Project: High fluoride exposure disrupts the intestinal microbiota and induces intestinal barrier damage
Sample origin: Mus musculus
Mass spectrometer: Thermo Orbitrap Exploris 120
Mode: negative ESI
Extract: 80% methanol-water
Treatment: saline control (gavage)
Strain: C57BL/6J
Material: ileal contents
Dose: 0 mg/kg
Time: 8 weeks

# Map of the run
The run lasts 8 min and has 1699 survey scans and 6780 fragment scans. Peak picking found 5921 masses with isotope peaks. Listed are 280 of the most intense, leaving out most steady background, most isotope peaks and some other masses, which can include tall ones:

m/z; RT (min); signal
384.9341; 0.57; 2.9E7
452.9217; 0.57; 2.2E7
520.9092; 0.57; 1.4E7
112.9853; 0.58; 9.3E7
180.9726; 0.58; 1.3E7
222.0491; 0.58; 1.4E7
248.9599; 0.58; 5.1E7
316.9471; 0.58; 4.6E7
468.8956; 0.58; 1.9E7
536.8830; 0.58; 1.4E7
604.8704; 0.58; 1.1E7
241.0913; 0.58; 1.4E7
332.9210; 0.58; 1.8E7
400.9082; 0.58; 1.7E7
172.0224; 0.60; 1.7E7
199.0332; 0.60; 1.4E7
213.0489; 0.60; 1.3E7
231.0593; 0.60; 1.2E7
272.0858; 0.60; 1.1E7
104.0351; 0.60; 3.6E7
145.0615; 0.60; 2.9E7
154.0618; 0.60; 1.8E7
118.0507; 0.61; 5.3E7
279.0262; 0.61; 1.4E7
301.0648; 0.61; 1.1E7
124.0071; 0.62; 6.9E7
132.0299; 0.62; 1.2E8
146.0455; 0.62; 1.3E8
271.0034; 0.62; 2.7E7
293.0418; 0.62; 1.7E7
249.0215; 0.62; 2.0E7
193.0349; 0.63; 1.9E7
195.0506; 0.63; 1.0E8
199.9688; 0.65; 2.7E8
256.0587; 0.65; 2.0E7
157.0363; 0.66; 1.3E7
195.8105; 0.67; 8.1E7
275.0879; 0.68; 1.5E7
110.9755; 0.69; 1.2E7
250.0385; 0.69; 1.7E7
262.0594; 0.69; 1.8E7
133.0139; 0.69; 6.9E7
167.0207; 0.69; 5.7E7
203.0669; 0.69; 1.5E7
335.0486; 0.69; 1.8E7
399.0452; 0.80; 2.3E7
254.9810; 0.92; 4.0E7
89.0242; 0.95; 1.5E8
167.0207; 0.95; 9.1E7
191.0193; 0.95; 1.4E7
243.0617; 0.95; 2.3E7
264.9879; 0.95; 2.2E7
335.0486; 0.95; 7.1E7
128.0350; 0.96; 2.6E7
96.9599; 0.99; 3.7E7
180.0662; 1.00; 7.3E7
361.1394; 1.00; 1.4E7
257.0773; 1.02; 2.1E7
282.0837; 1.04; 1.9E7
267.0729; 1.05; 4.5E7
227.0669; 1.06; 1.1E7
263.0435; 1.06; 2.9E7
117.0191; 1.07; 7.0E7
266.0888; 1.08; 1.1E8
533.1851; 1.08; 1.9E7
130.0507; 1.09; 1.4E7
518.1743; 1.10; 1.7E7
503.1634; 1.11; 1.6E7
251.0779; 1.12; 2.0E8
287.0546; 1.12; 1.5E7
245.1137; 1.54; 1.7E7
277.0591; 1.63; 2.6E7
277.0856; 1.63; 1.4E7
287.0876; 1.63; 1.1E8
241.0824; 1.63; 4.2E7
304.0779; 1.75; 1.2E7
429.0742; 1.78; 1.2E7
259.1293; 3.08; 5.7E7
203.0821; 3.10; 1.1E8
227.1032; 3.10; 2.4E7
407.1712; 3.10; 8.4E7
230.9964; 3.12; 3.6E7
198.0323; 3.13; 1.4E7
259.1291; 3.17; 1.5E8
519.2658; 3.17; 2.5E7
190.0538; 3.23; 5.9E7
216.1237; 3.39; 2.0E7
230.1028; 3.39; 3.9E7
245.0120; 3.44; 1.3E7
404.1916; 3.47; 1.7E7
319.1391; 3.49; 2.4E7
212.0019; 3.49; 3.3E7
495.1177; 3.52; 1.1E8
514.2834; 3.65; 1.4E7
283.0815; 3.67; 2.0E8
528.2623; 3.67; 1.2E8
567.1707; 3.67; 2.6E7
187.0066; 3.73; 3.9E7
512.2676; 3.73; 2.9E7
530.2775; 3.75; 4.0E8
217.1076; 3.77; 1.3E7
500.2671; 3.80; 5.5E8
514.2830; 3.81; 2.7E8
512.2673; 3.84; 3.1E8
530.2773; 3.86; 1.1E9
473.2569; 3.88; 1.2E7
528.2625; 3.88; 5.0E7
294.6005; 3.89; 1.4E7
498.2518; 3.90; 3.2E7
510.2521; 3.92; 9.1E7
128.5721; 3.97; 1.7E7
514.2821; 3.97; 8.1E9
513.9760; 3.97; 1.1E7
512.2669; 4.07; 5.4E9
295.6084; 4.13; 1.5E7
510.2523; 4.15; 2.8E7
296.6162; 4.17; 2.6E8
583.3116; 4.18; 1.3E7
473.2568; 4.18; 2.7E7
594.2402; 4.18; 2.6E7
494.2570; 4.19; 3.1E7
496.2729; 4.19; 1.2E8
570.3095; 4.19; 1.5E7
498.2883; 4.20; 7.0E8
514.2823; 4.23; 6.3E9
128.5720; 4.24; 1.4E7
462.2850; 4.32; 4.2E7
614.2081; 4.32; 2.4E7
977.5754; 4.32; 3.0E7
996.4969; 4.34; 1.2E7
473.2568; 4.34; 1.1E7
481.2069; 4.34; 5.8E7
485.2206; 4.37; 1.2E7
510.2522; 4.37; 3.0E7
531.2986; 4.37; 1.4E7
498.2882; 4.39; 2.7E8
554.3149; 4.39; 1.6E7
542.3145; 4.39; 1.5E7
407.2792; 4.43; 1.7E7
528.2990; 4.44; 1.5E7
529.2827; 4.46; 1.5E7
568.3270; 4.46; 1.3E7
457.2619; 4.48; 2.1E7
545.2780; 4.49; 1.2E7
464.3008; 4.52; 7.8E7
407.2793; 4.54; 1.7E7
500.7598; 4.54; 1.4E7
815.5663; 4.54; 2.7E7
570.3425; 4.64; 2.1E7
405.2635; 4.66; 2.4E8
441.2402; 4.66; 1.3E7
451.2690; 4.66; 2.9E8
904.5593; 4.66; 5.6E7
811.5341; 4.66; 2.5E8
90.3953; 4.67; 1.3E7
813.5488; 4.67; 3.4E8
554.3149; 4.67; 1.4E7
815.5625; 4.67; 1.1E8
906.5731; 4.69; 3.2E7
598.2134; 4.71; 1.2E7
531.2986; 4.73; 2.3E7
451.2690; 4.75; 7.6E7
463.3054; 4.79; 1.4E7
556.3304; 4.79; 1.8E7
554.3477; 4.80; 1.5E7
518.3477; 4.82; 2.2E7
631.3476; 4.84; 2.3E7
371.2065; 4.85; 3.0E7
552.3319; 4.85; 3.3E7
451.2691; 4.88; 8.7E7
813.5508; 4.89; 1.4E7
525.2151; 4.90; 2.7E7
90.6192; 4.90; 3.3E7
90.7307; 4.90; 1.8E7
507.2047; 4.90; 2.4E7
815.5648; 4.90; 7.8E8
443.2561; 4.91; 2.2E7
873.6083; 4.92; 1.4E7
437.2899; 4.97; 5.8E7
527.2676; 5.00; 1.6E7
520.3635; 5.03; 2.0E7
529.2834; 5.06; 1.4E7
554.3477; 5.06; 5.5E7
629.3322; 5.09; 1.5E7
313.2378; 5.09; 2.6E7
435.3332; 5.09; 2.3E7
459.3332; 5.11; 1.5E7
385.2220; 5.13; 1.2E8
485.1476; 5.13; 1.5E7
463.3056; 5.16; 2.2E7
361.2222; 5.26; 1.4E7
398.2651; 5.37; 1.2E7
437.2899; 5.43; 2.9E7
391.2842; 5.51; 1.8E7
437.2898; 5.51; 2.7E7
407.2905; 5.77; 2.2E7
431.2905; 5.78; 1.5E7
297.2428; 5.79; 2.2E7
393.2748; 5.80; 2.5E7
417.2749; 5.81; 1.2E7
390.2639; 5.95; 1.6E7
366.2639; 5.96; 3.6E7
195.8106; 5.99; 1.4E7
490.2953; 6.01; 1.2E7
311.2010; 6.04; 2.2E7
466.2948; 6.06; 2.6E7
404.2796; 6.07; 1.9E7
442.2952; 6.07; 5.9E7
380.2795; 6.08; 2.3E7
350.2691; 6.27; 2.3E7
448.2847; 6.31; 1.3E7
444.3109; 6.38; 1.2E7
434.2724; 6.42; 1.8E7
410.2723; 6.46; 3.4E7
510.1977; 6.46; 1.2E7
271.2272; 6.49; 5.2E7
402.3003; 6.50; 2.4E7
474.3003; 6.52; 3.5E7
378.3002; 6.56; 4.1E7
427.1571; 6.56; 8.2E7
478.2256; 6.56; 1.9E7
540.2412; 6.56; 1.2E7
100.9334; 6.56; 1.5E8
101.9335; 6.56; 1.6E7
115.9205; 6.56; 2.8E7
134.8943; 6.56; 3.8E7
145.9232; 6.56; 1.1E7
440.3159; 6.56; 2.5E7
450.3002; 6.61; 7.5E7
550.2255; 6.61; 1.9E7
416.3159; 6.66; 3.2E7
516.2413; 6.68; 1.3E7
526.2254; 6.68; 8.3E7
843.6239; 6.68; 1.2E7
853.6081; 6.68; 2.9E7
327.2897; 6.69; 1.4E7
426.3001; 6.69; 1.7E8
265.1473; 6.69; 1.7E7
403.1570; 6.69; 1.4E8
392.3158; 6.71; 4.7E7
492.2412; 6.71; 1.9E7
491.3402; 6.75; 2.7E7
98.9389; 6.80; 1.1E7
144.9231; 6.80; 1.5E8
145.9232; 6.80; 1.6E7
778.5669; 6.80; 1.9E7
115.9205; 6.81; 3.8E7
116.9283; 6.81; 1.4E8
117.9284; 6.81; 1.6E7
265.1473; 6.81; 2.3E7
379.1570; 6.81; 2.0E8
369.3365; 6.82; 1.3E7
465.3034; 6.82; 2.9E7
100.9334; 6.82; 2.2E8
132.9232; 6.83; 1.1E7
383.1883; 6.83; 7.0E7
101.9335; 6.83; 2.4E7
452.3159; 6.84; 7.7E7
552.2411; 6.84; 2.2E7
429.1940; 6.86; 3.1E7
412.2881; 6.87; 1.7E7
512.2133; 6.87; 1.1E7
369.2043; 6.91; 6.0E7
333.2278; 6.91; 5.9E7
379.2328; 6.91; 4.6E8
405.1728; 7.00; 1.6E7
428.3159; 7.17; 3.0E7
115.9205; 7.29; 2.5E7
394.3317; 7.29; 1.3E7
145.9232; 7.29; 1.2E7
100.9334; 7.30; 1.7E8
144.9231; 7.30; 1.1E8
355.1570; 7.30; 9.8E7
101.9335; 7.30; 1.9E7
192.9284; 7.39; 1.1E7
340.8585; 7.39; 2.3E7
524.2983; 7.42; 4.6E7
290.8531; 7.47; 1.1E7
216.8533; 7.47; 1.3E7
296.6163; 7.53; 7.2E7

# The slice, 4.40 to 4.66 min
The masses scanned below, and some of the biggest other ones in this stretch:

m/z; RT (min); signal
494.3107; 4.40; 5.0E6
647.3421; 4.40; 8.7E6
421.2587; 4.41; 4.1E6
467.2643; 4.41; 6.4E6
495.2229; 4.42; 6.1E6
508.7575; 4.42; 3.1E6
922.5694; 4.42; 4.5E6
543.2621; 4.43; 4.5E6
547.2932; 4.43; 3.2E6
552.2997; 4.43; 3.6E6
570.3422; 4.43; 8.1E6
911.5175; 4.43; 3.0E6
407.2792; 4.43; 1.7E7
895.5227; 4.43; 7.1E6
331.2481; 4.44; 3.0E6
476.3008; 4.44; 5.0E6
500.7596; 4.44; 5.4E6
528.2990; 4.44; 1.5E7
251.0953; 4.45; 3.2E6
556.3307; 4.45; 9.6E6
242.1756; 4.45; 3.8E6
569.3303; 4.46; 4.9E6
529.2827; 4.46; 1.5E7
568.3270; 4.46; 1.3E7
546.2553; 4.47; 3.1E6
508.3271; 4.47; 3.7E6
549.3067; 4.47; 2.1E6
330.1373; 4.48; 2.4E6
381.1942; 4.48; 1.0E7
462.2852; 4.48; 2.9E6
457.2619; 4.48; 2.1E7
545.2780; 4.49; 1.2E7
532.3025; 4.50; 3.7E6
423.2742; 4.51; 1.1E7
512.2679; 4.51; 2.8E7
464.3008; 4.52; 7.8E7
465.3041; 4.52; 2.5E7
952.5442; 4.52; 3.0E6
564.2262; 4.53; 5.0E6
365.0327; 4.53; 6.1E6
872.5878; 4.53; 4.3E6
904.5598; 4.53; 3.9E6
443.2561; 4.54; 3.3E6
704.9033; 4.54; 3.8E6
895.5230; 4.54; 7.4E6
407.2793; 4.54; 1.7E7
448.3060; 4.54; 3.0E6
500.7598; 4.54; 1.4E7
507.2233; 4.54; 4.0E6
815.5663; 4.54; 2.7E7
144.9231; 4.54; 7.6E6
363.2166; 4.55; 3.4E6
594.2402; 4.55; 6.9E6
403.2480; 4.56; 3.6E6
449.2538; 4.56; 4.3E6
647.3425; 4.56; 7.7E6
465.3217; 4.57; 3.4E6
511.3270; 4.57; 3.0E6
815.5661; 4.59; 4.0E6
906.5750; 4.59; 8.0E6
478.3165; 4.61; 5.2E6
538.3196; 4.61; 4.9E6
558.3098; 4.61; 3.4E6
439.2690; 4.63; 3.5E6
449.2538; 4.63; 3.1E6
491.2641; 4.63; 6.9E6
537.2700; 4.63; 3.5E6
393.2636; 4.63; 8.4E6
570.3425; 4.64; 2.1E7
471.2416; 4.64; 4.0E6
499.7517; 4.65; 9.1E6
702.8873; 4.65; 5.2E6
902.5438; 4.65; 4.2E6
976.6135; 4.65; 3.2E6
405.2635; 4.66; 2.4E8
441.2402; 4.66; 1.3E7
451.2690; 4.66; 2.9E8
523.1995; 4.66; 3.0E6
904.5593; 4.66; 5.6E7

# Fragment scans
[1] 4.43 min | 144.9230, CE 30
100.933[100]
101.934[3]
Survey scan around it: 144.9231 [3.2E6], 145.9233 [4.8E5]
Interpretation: Likely inorganic or metal-containing ion. This scan alone may not settle the call. Confidence 0.78.

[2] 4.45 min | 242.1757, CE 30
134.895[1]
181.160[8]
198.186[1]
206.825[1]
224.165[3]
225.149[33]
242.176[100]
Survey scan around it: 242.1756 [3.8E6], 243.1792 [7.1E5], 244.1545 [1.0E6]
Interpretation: Ion C13H24NO3-, likely [M-H]- of C13H25NO3; structure open. Confidence 1.00.
Chance of each structure for C13H25NO3 [M-H]-: 13-amino-13-oxotridecanoic acid, NC(=O)CCCCCCCCCCCC(=O)O (in silico), p=17%; something else, p=83%
Annotated peaks: m/z 242.176 C13H24NO3- (precursor); m/z 225.149 C13H21O3-; m/z 224.165 C13H22NO2-; m/z 181.160 C12H21O-

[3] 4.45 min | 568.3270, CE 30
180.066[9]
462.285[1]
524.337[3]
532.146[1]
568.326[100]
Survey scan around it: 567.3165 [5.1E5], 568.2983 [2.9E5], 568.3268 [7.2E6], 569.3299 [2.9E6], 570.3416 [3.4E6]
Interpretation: Ion C33H46NO7-, likely [M-H]- of C33H47NO7; structure open. Confidence 0.99. Class: Steroids and steroid derivatives.
Chance of each structure for C33H47NO7 [M-H]-: CC(CCC(=O)NC(Cc1ccc(O)cc1)C(=O)O)C1CCC2C3C(O)CC4CC(O)CCC4(C)C3CC(=O)C12C (in silico), p=10%; CC(CCC(=O)NC(Cc1ccc(O)cc1)C(=O)O)C1CCC2C3C(=O)C(O)C4CC(O)CCC4(C)C3CCC12C (in silico), p=5%; something else, p=85%
Annotated peaks: m/z 568.326 C33H46NO7- (precursor); m/z 524.337 C32H46NO5-; m/z 462.285 C26H40NO6-; m/z 180.066 C9H10NO3-

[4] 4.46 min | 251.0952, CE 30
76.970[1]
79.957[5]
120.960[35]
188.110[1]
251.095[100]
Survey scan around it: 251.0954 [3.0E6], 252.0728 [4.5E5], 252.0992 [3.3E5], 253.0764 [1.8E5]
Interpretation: Ion C10H19O5S-, likely [M-H]- of C10H20O5S; structure open. Confidence 1.00. Class: Organic sulfonic acids and derivatives.
Chance of each structure for C10H20O5S [M-H]-: 2-octoxy-2-oxoethanesulfonic acid, CCCCCCCCOC(=O)CS(=O)(=O)O, p=47%; 2-(6-methylheptoxy)-2-oxoethanesulfonic acid, CC(C)CCCCCOC(=O)CS(=O)(=O)O, p=6%; CCCCC(CC)COC(=O)CS(=O)(=O)O (in silico), p=5%; something else, p=42%
Annotated peaks: m/z 251.095 C10H19O5S- (precursor); m/z 120.960 C2HO4S-

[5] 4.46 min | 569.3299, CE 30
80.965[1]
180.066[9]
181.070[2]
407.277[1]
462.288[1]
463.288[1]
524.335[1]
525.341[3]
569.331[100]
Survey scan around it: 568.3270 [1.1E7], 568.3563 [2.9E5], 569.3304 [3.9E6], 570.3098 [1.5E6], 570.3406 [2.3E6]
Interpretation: Ion C33H46NO7-, likely [M-H]- of C33H47NO7; structure open. Confidence 0.79. Class: Steroids and steroid derivatives. The selected precursor is its M+1 isotope peak.

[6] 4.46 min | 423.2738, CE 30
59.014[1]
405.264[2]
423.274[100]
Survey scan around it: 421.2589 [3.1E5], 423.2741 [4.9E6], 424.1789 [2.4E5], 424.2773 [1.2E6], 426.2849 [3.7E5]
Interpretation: Ion C24H39O6-, likely [M-H]- of C24H40O6; structure open. Confidence 0.72.
Annotated peaks: m/z 423.274 C24H39O6- (precursor); m/z 405.264 C24H37O5-; m/z 59.014 C2H3O2-

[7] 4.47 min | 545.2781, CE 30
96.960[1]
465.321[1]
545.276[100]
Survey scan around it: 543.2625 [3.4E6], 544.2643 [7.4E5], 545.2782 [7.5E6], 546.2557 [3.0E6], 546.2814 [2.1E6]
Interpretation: Ion C27H45O9S-, likely [M-H]- of C27H46O9S; structure open. Confidence 0.97. Class: Steroids and steroid derivatives.
Chance of each structure for C27H46O9S [M-H]-: COC1OC(OC)C(O)(CCC2C(=COS(=O)(=O)O)CCC3C2(C)CCC2C(C)(C)CCCC23C)C1O, p=16%; something else, p=84%
Annotated peaks: m/z 545.276 C27H45O9S- (precursor); m/z 465.321 C27H45O6-; m/z 96.960 HO4S-

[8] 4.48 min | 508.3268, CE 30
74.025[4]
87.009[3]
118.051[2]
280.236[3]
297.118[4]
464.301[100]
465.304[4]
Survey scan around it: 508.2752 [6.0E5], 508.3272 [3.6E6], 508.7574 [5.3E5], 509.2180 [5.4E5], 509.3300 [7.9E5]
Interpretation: [M-H]- of C28H47NO7; probably Thr-CA, CC(O)C(NC(=O)CCC(C)C1CCC2C3C(O)CC4CC(O)CCC4(C)C3CC(O)C12C)C(=O)O or a near isomer. Confidence 0.78.
Annotated peaks: m/z 464.301 C26H42NO6-; m/z 74.025 C2H4NO2-

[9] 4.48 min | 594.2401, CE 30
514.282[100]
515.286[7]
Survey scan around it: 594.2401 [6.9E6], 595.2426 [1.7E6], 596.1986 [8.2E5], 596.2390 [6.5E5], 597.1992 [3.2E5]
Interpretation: Ion C26H44NO10S2-, likely [M-H]- of C26H45NO10S2; structure open. Confidence 0.89. Class: Steroids and steroid derivatives.
Chance of each structure for C26H45NO10S2 [M-H]-: CC(CCC(=O)NCCS(=O)(=O)O)C1CCC2C3C(OS(=O)(=O)O)CC4CC(O)CCC4(C)C3CC(O)C12C, p=12%; CC(CCC(=O)NCCS(=O)(=O)O)C1CCC2C3C(OS(=O)(=O)O)C(O)C4CC(O)CCC4(C)C3CCC12C, p=10%; 3-Sulfocholyltaurine, CC(CCC(=O)NCCS(=O)(=O)O)C1CCC2C3C(O)CC4CC(OS(=O)(=O)O)CCC4(C)C3CC(O)C12C, p=10%; something else, p=68%
Annotated peaks: m/z 514.282 C26H44NO7S-

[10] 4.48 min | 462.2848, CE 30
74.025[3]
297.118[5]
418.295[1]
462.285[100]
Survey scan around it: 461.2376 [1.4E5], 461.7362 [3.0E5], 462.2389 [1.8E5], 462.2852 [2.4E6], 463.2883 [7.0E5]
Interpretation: Comes out with scan 3, whose fragments include this mass, so it may be a piece broken off in the ion source. Without that clue: Best ion formula, uncertain: C26H40NO6-. This scan alone may not settle the call.

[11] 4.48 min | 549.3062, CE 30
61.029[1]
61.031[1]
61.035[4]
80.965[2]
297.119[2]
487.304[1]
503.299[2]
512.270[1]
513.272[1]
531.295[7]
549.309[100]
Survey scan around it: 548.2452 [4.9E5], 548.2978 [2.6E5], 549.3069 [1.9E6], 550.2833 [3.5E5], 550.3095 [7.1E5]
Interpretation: Best ion formula, uncertain: C30H45O9-. Confidence 0.51.
Annotated peaks: m/z 549.309 C30H45O9- (precursor); m/z 531.295 C30H43O8-; m/z 503.299 C29H43O7-; m/z 297.119 C11H21O9-; m/z 61.029 C2H5O2-

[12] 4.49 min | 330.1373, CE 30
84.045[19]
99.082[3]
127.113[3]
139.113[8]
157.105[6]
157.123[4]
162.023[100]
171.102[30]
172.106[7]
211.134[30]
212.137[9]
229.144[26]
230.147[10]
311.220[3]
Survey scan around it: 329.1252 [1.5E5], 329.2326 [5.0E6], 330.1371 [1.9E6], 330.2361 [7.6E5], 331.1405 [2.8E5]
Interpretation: Best ion formula, uncertain: C15H24NO5S-. Confidence 0.51.
Annotated peaks: m/z 229.144 C12H21O4-; m/z 211.134 C12H19O3-; m/z 171.102 C9H15O3-; m/z 162.023 C5H8NO3S-; m/z 157.105 C9H17S-; m/z 139.113 C9H15O-; m/z 84.045 C4H6NO-

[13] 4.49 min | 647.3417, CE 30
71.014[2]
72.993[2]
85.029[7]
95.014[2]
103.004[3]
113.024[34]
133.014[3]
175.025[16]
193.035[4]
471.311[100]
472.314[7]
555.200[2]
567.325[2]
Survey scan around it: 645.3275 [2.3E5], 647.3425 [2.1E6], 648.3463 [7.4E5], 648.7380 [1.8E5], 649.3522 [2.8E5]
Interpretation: Ion C35H51O11-, likely [M-H]- of C35H52O11; structure open. Confidence 0.91.
Annotated peaks: m/z 471.311 C29H43O5-; m/z 175.025 C6H7O6-; m/z 113.024 C5H5O3-; m/z 85.029 C4H5O2-

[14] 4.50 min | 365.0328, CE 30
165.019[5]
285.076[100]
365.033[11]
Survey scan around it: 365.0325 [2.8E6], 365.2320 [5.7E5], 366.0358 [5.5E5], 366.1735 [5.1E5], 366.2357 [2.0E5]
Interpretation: Ion C16H13O8S-, likely [M-H]- of C16H14O8S; structure open. Confidence 0.80.
Annotated peaks: m/z 365.033 C16H13O8S- (precursor); m/z 285.076 C16H13O5-; m/z 165.019 C8H5O4-

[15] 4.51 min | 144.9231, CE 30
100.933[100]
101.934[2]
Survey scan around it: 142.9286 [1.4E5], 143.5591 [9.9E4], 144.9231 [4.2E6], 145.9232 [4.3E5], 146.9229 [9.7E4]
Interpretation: Likely inorganic or metal-containing ion. This scan alone may not settle the call. Confidence 0.78.

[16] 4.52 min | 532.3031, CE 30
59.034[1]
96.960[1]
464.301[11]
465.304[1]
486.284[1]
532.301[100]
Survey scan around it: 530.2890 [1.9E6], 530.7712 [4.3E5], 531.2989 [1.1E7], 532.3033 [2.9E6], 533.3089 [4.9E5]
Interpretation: Best ion formula, uncertain: C27H47ClNO7-. Another ion of the same compound would help confirm this. Confidence 0.82.
Annotated peaks: m/z 532.301 C27H47ClNO7- (precursor); m/z 464.301 C26H42NO6-

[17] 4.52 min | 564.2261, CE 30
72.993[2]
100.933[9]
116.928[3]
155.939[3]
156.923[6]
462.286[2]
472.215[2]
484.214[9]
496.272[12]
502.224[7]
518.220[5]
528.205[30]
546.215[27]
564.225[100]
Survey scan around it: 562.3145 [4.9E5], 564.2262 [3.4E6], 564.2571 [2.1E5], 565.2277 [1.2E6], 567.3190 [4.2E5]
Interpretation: Neutral losses: H2O to 546.215, 2 H2O to 528.205, CH2O2 to 518.220.

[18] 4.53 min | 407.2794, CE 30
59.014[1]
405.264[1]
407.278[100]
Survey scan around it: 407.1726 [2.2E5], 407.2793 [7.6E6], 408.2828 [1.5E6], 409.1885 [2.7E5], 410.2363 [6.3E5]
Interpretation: The ion is C24H39O5-. Possibly formed in the source. Confidence 0.97.
Annotated peaks: m/z 407.278 C24H39O5- (precursor); m/z 59.014 C2H3O2-

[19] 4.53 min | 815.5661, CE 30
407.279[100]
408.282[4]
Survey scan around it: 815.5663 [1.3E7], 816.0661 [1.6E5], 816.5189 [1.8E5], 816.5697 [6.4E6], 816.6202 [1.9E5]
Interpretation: Comes out with scan 18, and the two masses fit one molecule, C24H40O5, as [M-H]- there and [2M-H]- here. The ion is then C48H79O10-.
Annotated peaks: m/z 407.279 C24H39O5-

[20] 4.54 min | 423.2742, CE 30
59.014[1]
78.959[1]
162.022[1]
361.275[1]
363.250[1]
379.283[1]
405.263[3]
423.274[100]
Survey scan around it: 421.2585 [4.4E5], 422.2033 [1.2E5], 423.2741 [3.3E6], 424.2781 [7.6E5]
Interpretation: The ion is C24H39O6-. Confidence 1.00.
Annotated peaks: m/z 423.274 C24H39O6- (precursor); m/z 405.263 C24H37O5-; m/z 361.275 C23H37O3-; m/z 59.014 C2H3O2-

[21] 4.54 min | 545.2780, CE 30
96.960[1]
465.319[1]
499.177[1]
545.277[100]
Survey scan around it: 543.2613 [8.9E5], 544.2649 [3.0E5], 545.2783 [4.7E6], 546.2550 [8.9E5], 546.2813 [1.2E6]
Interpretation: The ion is C27H45O9S-. This scan alone may not settle the call.

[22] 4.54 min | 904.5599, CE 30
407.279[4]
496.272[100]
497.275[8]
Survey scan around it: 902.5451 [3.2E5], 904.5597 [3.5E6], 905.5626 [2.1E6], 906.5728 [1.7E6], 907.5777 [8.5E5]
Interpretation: Best ion formula, uncertain: C50H82NO11S-. Confidence 0.60. Class: Steroids and steroid derivatives.
Chance of each structure for C50H83NO11S [M-H]-: CC(CCC(=O)OC1CCC2(C)C(C1)CC(O)C1C2CC(O)C2(C)C(C(C)CCC(=O)NCCS(=O)(=O)O)CCC12)C1CCC2C3C(O)CC4CC(O)CCC4(C)C3CC(O)C12C, p=18%; CC(CCC(=O)NCCS(=O)(=O)OC1CCC2(C)C(C1)CC(O)C1C2CC(O)C2(C)C(C(C)CCC(=O)O)CCC12)C1CCC2C3C(O)CC4CC(O)CCC4(C)C3CC(O)C12C, p=6%; something else, p=76%
Annotated peaks: m/z 496.272 C26H42NO6S-

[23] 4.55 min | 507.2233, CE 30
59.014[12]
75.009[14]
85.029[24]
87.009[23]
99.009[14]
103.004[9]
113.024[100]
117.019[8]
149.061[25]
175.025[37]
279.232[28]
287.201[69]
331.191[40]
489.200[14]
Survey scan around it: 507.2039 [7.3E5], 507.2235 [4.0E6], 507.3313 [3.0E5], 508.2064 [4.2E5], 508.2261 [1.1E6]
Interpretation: Best ion formula, uncertain: C26H35O10-. Confidence 0.73.
Annotated peaks: m/z 331.191 C20H27O4-; m/z 287.201 C19H27O2-; m/z 279.232 C18H31O2-; m/z 175.025 C6H7O6-; m/z 149.061 C9H9O2-; m/z 117.019 C4H5O4-; m/z 113.024 C5H5O3-; m/z 103.004 C3H3O4-; m/z 99.009 C4H3O3-; m/z 87.009 C3H3O3-; m/z 85.029 C4H5O2-; m/z 75.009 C2H3O3-; m/z 59.014 C2H3O2-

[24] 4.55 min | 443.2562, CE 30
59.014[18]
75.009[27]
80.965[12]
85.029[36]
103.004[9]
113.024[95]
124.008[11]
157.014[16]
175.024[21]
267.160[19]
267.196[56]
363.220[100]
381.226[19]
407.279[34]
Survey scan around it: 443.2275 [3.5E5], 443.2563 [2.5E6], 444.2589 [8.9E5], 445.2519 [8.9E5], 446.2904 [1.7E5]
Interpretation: Elutes with scan 18, and together they fit one molecule, C24H40O5, as [M-H]- there and [M+Cl]- here. The ion is then C24H40ClO5-.
Annotated peaks: m/z 407.279 C24H39O5-; m/z 267.196 C16H27O3-; m/z 267.160 C15H23O4-; m/z 157.014 C6H5O5-; m/z 124.008 C7H5Cl-•; m/z 113.024 C5H5O3-; m/z 103.004 C3H3O4-; m/z 85.029 C4H5O2-; m/z 75.009 C2H3O3-; m/z 59.014 C2H3O2-

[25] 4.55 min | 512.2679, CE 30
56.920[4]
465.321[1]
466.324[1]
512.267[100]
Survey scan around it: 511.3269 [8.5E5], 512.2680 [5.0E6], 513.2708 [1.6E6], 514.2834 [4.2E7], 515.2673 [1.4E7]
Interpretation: Best ion formula, uncertain: C26H42NO7S-. Possibly formed in the source.

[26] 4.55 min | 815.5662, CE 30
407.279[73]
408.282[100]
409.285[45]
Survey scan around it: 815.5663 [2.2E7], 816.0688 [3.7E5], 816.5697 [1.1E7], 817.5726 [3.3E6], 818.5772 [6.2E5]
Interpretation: Comes out with scan 18, and together they fit one molecule, C24H40O5, as [M-H]- there and [2M-H]- here. So this ion is probably C48H79O10-.
Annotated peaks: m/z 408.282 C31H36-•; m/z 407.279 C24H39O5-

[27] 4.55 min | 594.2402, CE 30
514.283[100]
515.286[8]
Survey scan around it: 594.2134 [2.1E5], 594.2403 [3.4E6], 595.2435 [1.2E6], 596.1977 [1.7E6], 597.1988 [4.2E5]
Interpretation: Ion C26H44NO10S2-, likely [M-H]- of C26H45NO10S2; structure open. Confidence 0.89. Class: Steroids and steroid derivatives.
Chance of each structure for C26H45NO10S2 [M-H]-: CC(CCC(=O)NCCS(=O)(=O)O)C1CCC2C3C(OS(=O)(=O)O)CC4CC(O)CCC4(C)C3CC(O)C12C, p=12%; CC(CCC(=O)NCCS(=O)(=O)O)C1CCC2C3C(OS(=O)(=O)O)C(O)C4CC(O)CCC4(C)C3CCC12C, p=10%; 3-Sulfocholyltaurine, CC(CCC(=O)NCCS(=O)(=O)O)C1CCC2C3C(O)CC4CC(OS(=O)(=O)O)CCC4(C)C3CC(O)C12C, p=10%; something else, p=68%
Annotated peaks: m/z 514.283 C26H44NO7S-

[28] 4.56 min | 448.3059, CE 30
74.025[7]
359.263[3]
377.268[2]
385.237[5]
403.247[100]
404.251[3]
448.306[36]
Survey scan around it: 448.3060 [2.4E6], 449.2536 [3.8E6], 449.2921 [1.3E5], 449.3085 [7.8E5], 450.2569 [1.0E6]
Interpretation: [M-H]- of C26H43NO5; a weak lead is Glycoursodeoxycholic acid, CC(CCC(=O)NCC(=O)O)C1CCC2C3C(O)CC4CC(O)CCC4(C)C3CCC12C or something close to it. Confidence 0.60. Class: Steroids and steroid derivatives.
Annotated peaks: m/z 448.306 C26H42NO5- (precursor); m/z 403.247 C24H35O5-; m/z 385.237 C24H33O4-; m/z 74.025 C2H4NO2-

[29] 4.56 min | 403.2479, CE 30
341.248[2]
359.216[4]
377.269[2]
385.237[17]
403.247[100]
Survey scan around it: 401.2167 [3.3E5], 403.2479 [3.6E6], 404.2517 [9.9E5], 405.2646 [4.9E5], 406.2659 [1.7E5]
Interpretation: Comes out with scan 28, which has this ion among its fragments, so it may be a piece broken off in the ion source. Without that clue: Ion C24H35O5-, likely [M-H]- of C24H36O5; structure open. Confidence 0.97.
Chance of each structure for C24H36O5 [M-H]-: 7alpha,12alpha-dihydroxy-3-oxochol-4-en-24-oate, CC(CCC(=O)O)C1CCC2C3C(O)CC4=CC(=O)CCC4(C)C3CC(O)C12C, p=10%; C=C1C(=CC=C2CCCC3(C)C2CCC3C(C)CC(O)C(=O)O)CC(O)CC1O, p=10%; 3alpha,11-Dihydroxy-12-oxo-5beta-chol-9(11)-en-24-oic Acid, CC(CCC(=O)O)C1CCC2C3CCC4CC(O)CCC4(C)C3=C(O)C(=O)C12C, p=8%; CC(CCC(=O)O)C1CC(=O)C2=C3CCC4CC(O)CCC4(C)C3CC(O)C21C, p=7%; 3alpha-Hydroxy-1,7-dioxo-5beta-cholan-24-oic Acid, CC(CCC(=O)O)C1CCC2C3C(=O)CC4CC(O)CC(=O)C4(C)C3CCC12C, p=5%; something else, p=60%
Annotated peaks: m/z 403.247 C24H35O5- (precursor); m/z 385.237 C24H33O4-; m/z 341.248 C23H33O2-

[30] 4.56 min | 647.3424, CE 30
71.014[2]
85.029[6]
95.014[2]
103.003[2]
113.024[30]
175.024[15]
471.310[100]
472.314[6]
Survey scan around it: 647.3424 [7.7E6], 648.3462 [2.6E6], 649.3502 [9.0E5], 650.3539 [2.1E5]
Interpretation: Ion C35H51O11-, likely [M-H]- of C35H52O11; structure open. Confidence 0.91.
Annotated peaks: m/z 471.310 C29H43O5-; m/z 175.024 C6H7O6-; m/z 113.024 C5H5O3-; m/z 85.029 C4H5O2-

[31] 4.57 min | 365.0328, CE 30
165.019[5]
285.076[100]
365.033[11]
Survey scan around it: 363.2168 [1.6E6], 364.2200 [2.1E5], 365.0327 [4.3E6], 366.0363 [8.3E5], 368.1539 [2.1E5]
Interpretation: Ion C16H13O8S-, likely [M-H]- of C16H14O8S; structure open. Confidence 0.80.
Annotated peaks: m/z 365.033 C16H13O8S- (precursor); m/z 285.076 C16H13O5-; m/z 165.019 C8H5O4-

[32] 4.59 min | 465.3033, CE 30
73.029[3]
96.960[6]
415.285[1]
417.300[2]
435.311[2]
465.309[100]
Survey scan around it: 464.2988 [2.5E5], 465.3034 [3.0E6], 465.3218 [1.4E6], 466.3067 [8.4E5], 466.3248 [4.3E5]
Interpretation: Neutral losses: CH4S to 417.300. Candidate ion formulas, none certain: C27H45O4S- 0.83. The first would be C27H46O4S as [M-H]-. Under C27H45O4S-: assigned product ions: 417.300 C26H41O4-, 415.285 C26H39O4-, 96.960 HO4S-, 73.029 C3H5O2-.

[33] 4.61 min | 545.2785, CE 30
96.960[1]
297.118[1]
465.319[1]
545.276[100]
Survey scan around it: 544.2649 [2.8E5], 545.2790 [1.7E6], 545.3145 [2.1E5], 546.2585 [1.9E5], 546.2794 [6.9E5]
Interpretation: Best ion formula, uncertain: C27H45O9S-. Confidence 0.60. Class: Steroids and steroid derivatives.
Chance of each structure for C27H46O9S [M-H]-: COC1OC(OC)C(O)(CCC2C(=COS(=O)(=O)O)CCC3C2(C)CCC2C(C)(C)CCCC23C)C1O, p=13%; something else, p=87%
Annotated peaks: m/z 545.276 C27H45O9S- (precursor); m/z 297.118 C11H21O9-; m/z 96.960 HO4S-

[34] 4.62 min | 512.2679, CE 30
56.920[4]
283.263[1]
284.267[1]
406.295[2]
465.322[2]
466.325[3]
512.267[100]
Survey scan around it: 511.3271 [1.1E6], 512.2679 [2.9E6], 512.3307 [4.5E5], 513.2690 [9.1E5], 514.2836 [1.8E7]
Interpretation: Best ion formula, uncertain: C26H42NO7S-. Possibly formed in the source.

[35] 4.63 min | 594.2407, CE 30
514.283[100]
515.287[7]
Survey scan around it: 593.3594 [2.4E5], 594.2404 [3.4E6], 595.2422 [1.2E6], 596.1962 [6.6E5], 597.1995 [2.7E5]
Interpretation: Ion C26H44NO10S2-, likely [M-H]- of C26H45NO10S2; structure open. Confidence 0.89. Class: Steroids and steroid derivatives.
Chance of each structure for C26H45NO10S2 [M-H]-: CC(CCC(=O)NCCS(=O)(=O)O)C1CCC2C3C(OS(=O)(=O)O)CC4CC(O)CCC4(C)C3CC(O)C12C, p=12%; CC(CCC(=O)NCCS(=O)(=O)O)C1CCC2C3C(OS(=O)(=O)O)C(O)C4CC(O)CCC4(C)C3CCC12C, p=10%; 3-Sulfocholyltaurine, CC(CCC(=O)NCCS(=O)(=O)O)C1CCC2C3C(O)CC4CC(OS(=O)(=O)O)CCC4(C)C3CC(O)C12C, p=10%; something else, p=68%
Annotated peaks: m/z 514.283 C26H44NO7S-

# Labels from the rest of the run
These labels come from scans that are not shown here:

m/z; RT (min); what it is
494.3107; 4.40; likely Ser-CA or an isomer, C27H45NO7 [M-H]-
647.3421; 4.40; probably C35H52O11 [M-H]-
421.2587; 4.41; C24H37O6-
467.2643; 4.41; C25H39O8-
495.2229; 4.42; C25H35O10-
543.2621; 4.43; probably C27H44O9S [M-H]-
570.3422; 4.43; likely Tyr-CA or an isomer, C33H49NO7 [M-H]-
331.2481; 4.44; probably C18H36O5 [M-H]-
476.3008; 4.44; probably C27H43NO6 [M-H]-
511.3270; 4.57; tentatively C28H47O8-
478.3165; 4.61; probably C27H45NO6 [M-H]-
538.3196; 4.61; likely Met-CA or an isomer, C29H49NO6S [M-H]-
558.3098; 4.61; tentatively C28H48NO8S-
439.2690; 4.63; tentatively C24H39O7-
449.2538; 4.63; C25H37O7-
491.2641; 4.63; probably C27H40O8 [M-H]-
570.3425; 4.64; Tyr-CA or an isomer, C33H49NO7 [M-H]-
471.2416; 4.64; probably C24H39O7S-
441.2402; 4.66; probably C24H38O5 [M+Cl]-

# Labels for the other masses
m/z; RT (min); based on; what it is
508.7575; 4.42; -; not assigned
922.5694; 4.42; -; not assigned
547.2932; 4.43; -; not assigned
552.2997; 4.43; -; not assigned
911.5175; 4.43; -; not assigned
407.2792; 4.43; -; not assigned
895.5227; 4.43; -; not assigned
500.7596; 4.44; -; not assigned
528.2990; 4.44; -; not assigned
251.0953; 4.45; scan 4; probably C10H20O5S [M-H]-
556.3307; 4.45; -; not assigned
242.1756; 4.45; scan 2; probably C13H25NO3 [M-H]-
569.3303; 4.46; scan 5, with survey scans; probably an isotope peak of 568.3270
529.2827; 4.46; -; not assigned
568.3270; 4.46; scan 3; probably C33H47NO7 [M-H]-
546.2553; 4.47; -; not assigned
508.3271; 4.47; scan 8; likely Thr-CA or an isomer, C28H47NO7 [M-H]-
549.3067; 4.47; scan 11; tentatively C30H45O9-
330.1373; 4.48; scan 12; tentatively C15H24NO5S-
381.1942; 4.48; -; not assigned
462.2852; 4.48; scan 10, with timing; C26H40NO6-, probably an in-source fragment of the molecule that gives 568.3270 (C33H47NO7)
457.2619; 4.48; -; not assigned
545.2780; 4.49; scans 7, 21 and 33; probably C27H46O9S [M-H]-
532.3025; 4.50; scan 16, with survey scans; probably an isotope peak of 531.2990, and not the ion that its scan alone suggests
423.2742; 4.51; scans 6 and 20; probably C24H40O6 [M-H]-
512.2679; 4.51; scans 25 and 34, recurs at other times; tentatively C26H42NO7S- (perhaps background, or a peak's tail)
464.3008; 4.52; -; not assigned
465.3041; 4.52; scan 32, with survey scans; probably an isotope peak of 464.3008
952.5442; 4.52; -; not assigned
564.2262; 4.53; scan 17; not assigned
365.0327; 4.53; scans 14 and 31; probably C16H14O8S [M-H]-
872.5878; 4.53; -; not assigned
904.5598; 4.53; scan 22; tentatively C50H82NO11S-
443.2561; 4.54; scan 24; C24H40ClO5-, which with 815.5663 fits [M+Cl]- of C24H40O5
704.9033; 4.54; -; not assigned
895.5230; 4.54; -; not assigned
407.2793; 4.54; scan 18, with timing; C24H39O5-, probably an in-source fragment of the molecule that gives 815.5663 (C48H79O10-)
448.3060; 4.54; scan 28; tentatively Glycoursodeoxycholic acid or an isomer, C26H43NO5 [M-H]-
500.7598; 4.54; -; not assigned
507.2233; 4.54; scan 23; tentatively C26H35O10-
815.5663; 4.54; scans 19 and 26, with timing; probably [2M-H]- of the molecule that gives 443.2561 (C24H40O5)
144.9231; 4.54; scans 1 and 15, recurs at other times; probably an inorganic or metal-containing ion (perhaps background, or a peak's tail)
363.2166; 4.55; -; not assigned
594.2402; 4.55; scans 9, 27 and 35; probably C26H45NO10S2 [M-H]-
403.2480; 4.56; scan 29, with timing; C24H35O5-, probably an in-source fragment of the molecule that gives 448.3060 (tentatively Glycoursodeoxycholic acid or an isomer)
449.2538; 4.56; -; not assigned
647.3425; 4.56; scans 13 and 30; probably C35H52O11 [M-H]-
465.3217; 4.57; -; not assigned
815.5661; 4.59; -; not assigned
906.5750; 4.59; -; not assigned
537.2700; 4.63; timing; probably [M+HCOO]- of the molecule that gives 491.2641 (C27H40O8)
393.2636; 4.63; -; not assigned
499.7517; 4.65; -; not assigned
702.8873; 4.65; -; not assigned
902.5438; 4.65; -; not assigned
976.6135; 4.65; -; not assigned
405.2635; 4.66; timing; probably [M-H]- of the molecule that gives 441.2402 (C24H38O5)
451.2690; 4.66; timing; probably [M+HCOO]- of the molecule that gives 441.2402 (C24H38O5)
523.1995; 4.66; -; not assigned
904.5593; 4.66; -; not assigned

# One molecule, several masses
- At 4.46 min, 2 masses probably come from one molecule, C33H47NO7: 568.3270 [M-H]- and 462.2852 fragment.
- At 4.54 min, 2 masses probably come from one molecule, C24H40O5: 443.2561 [M+Cl]- and 815.5663 [2M-H]-.
- At 4.54 min, 2 masses probably come from one molecule, tentatively Glycoursodeoxycholic acid or an isomer (C26H43NO5): 448.3060 [M-H]- and 403.2480 fragment.
- At 4.63 min, 2 masses probably come from one molecule, C27H40O8: 491.2641 [M-H]- and 537.2700 [M+HCOO]-.
- At 4.66 min, 3 masses probably come from one molecule, C24H38O5: 441.2402 [M+Cl]-, 405.2635 [M-H]- and 451.2690 [M+HCOO]-.